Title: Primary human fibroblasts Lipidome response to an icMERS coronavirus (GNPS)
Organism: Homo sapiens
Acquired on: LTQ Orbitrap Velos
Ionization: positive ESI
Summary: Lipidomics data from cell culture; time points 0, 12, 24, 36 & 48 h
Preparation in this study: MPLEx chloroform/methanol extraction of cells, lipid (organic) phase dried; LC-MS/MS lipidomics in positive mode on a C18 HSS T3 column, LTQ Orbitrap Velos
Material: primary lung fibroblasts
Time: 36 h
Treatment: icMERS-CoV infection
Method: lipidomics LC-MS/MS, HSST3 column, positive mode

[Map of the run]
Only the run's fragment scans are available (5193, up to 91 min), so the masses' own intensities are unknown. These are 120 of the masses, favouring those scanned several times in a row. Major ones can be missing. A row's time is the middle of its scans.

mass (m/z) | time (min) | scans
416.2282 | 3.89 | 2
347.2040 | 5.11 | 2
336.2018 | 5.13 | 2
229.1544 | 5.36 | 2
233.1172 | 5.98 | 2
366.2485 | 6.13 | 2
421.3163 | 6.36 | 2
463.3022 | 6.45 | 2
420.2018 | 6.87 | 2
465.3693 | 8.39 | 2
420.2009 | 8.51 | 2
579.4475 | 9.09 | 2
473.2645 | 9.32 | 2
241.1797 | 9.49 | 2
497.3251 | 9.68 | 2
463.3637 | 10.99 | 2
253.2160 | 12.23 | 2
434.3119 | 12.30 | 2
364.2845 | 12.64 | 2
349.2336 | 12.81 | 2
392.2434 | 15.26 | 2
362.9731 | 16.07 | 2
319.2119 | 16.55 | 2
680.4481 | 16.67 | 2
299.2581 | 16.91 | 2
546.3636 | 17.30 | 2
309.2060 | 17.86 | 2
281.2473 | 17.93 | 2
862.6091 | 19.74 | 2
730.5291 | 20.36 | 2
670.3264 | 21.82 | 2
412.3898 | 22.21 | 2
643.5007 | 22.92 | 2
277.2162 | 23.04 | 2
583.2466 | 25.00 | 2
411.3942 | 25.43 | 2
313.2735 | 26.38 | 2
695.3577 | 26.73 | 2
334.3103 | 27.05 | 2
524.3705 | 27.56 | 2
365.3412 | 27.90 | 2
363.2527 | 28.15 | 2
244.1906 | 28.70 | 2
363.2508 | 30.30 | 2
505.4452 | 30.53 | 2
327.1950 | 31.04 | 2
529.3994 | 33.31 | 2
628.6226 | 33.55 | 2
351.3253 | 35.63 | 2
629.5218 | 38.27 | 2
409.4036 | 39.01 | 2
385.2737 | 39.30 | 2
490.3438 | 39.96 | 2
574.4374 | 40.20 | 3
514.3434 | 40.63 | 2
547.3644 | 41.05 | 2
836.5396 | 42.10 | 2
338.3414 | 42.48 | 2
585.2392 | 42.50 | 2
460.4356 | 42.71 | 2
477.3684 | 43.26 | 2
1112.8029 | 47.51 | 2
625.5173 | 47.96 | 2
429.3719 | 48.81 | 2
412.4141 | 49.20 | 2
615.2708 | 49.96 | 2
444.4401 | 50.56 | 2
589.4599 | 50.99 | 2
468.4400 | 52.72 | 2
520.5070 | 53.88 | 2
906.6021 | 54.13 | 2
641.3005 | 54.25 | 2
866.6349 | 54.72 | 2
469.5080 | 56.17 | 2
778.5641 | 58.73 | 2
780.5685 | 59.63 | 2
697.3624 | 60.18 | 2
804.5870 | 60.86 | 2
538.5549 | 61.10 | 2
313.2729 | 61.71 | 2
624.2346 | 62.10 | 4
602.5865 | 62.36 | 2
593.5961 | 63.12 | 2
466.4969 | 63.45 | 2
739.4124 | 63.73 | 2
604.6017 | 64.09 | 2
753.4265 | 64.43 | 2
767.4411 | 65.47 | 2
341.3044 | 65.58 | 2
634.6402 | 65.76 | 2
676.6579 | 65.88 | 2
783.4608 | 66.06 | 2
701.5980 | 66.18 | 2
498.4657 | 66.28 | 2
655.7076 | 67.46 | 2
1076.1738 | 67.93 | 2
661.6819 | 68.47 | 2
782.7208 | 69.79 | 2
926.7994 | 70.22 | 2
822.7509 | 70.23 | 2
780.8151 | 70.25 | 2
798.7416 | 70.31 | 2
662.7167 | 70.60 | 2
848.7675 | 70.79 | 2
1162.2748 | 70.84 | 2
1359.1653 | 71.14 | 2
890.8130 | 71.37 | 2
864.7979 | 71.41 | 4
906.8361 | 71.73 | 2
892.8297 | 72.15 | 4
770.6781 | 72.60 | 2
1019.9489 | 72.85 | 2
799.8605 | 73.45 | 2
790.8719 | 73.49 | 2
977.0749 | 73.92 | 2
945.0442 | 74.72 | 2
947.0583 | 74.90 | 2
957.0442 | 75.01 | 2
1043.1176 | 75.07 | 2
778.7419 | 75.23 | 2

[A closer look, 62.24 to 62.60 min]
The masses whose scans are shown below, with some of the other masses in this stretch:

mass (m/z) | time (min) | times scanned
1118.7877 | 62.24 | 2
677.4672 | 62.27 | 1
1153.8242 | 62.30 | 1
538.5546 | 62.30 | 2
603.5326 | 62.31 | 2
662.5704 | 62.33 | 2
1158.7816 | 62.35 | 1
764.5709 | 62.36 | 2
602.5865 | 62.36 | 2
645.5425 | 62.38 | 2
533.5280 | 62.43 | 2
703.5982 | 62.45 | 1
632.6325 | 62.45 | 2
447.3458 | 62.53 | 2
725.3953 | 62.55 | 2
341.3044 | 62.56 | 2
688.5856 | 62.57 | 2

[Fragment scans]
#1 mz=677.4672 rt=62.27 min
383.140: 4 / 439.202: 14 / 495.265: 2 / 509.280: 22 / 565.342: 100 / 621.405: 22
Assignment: Precursor loses C4H8 to 621.405. Best ion formula, uncertain: C43H66O4P+.

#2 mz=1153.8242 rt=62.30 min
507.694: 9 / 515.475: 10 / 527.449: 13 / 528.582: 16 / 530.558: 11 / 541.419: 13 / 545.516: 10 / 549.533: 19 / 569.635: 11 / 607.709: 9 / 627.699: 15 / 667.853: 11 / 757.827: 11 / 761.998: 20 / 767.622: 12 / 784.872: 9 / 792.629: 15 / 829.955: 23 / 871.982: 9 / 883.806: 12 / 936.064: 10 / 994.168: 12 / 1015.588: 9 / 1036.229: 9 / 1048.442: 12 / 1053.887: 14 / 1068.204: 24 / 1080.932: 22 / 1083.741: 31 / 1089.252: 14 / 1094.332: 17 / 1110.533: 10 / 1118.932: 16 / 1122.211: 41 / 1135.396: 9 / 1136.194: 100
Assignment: Best ion formula, uncertain: C60H117N2O18+. Another ion of the same compound would help confirm this. Some main peaks are unassigned, so the spectrum may be mixed.

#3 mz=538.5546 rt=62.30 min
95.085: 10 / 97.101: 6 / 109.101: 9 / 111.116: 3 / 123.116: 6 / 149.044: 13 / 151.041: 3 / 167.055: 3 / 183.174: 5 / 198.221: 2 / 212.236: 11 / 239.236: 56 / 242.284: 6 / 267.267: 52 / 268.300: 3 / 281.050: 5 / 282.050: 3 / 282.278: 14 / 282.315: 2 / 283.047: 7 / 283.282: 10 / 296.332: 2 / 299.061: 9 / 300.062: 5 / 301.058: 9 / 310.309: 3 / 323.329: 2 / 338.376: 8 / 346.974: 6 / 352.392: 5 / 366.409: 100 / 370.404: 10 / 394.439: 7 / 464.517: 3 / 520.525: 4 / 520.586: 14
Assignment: Assigned product ions: 366.409 C25H52N+, 239.236 C16H31O+. Likely formula C35H71NO2 ([M+H]+, ion C35H72NO2+).

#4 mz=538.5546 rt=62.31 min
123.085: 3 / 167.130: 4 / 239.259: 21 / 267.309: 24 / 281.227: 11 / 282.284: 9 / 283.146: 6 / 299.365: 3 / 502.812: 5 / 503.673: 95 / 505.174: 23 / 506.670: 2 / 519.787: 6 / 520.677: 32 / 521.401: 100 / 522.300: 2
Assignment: Best ion formula, uncertain: C35H72NO2+.

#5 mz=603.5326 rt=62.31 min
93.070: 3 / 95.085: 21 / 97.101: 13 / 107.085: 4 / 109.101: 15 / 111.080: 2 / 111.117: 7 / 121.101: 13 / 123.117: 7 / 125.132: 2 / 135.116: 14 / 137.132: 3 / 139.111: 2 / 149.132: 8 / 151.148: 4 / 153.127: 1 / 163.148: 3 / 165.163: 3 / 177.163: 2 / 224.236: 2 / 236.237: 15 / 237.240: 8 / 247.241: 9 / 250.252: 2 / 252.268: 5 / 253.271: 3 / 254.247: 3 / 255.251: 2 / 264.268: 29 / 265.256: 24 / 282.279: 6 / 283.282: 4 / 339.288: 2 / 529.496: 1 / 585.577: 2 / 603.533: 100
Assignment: The ion is C39H71O4+. Class: Glycerolipids. This scan alone may not settle the call.

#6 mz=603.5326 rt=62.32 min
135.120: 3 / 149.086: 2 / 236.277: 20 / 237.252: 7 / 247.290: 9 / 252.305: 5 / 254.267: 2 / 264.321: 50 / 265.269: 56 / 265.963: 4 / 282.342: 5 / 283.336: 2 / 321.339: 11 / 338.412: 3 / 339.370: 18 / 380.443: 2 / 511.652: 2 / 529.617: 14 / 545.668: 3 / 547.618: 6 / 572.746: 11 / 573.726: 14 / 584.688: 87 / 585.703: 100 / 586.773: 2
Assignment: Best ion formula, uncertain: C39H71O4+. Some main peaks are unassigned, so the spectrum may be mixed.

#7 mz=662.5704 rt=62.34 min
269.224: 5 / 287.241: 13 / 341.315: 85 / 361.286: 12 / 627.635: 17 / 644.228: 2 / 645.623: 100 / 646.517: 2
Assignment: The ion is C41H76NO5+. This scan alone may not settle the call. Some main peaks are unassigned, so the spectrum may be mixed.

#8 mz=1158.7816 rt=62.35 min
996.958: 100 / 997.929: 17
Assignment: Best ion formula, uncertain: C60H113NNaO18+. This scan alone may not settle the call.

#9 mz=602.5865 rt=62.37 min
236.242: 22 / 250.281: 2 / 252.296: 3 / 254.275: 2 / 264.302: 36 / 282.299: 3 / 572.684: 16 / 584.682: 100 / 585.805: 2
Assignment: The ion is C40H76NO2+. This scan alone may not settle the call. Some main peaks are unassigned, so the spectrum may be mixed.

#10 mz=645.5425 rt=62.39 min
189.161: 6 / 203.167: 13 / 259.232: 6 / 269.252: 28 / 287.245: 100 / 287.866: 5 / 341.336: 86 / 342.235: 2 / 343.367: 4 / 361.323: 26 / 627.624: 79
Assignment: The ion is C41H73O5+. This scan alone may not settle the call. Some main peaks are unassigned, so the spectrum may be mixed.

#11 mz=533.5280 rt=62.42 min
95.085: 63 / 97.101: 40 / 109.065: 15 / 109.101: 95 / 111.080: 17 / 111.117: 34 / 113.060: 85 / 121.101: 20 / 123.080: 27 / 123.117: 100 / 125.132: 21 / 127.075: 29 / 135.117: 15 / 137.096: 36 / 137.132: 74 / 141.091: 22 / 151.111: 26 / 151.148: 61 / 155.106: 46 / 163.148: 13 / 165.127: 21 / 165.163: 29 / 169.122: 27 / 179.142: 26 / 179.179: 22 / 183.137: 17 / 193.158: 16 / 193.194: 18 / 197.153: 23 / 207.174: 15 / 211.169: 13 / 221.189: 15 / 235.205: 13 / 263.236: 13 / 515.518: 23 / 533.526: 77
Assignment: Likely formula C36H68O2 ([M+H]+, ion C36H69O2+).

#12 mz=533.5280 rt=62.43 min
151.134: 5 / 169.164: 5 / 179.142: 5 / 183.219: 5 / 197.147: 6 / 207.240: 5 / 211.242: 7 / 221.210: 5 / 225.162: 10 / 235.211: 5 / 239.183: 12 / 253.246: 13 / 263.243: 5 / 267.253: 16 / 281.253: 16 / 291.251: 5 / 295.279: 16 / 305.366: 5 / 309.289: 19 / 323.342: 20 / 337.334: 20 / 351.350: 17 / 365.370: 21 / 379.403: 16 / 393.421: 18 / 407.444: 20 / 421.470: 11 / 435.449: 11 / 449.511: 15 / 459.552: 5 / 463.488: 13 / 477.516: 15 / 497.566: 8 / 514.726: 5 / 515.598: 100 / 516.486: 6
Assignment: The ion is C36H69O2+. This scan alone may not settle the call. Some main peaks are unassigned, so the spectrum may be mixed.

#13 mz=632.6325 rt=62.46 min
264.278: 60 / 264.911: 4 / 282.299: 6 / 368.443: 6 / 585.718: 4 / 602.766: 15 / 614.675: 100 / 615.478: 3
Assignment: The ion is C42H82NO2+. This scan alone may not settle the call. Some main peaks are unassigned, so the spectrum may be mixed.

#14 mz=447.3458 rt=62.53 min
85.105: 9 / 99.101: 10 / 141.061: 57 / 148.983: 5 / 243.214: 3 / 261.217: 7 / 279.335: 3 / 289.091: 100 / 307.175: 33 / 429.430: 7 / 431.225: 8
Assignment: Best ion formula, uncertain: C28H47O4+. This scan alone may not settle the call. Some main peaks are unassigned, so the spectrum may be mixed.

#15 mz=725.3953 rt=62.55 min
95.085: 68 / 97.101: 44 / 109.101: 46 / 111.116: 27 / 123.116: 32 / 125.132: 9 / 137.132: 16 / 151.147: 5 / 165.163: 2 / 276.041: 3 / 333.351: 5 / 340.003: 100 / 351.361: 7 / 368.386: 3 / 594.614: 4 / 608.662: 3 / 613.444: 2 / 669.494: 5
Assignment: Small ions: 123.116 C9H15+, 111.116 C8H15+, 109.101 C8H13+, 97.101 C7H13+, 95.085 C7H11+.

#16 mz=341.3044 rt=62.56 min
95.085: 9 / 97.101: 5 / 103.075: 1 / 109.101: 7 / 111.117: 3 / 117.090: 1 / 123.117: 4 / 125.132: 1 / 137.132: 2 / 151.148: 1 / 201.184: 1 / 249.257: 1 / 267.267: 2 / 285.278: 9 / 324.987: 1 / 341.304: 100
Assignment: Assigned ions: 285.278 C18H37O2+, 123.117 C9H15+, 111.117 C8H15+, 109.101 C8H13+, 97.101 C7H13+, 95.085 C7H11+. The ion is C21H41O3+. Class: Glycerolipids. Possibly formed in the source.

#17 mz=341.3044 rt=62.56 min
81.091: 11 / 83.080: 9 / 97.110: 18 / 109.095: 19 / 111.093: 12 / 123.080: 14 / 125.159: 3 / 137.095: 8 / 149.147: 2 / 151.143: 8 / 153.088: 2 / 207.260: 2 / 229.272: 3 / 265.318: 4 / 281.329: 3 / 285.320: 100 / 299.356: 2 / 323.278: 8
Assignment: The ion is C21H41O3+. This scan alone may not settle the call.

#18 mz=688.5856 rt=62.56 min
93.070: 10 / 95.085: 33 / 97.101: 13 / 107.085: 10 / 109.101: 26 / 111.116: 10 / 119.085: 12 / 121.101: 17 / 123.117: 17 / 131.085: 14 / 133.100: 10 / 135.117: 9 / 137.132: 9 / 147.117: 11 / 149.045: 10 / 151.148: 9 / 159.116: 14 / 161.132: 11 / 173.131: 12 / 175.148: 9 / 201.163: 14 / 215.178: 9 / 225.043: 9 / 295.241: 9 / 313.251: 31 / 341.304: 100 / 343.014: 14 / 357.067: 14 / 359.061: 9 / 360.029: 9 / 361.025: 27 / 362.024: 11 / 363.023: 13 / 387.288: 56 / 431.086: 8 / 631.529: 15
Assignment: Fragment formulas: 387.288 C25H39O3+, 341.304 C21H41O3+, 95.085 C7H11+. Level 3: DG 18:0_22:5 | C43H74O5 | [M+NH4]+. Chain lengths come from the fragments; sn-positions and double-bond positions are open.

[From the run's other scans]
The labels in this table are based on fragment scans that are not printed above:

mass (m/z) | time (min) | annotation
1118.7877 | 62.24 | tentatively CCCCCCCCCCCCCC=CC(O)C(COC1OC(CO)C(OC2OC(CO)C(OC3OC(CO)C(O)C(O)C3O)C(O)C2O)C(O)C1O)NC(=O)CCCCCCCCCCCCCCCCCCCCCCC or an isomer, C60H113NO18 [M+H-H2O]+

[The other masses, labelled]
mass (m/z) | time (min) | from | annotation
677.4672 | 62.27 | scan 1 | tentatively C43H66O4P+
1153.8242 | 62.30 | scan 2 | tentatively C60H117N2O18+ (the spectrum may be mixed)
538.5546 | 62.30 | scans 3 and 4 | probably C35H71NO2 [M+H]+
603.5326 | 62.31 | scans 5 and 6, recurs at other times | probably C39H71O4+ (perhaps background, or a peak's tail)
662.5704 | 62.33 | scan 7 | probably C41H76NO5+ (the spectrum may be mixed)
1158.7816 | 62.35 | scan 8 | tentatively C60H113NNaO18+
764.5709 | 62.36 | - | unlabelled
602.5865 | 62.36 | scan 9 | probably C40H76NO2+ (the spectrum may be mixed)
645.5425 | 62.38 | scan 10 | probably C41H73O5+ (the spectrum may be mixed)
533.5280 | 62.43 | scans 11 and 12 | probably C36H68O2 [M+H]+
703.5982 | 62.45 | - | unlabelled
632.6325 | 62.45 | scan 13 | probably C42H82NO2+ (the spectrum may be mixed)
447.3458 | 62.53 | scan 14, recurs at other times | tentatively C28H47O4+ (the spectrum may be mixed) (perhaps background, or a peak's tail)
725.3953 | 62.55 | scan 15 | unlabelled
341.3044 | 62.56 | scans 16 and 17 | C21H41O3+
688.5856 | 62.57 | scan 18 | DG 18:0_22:5, C43H74O5 [M+NH4]+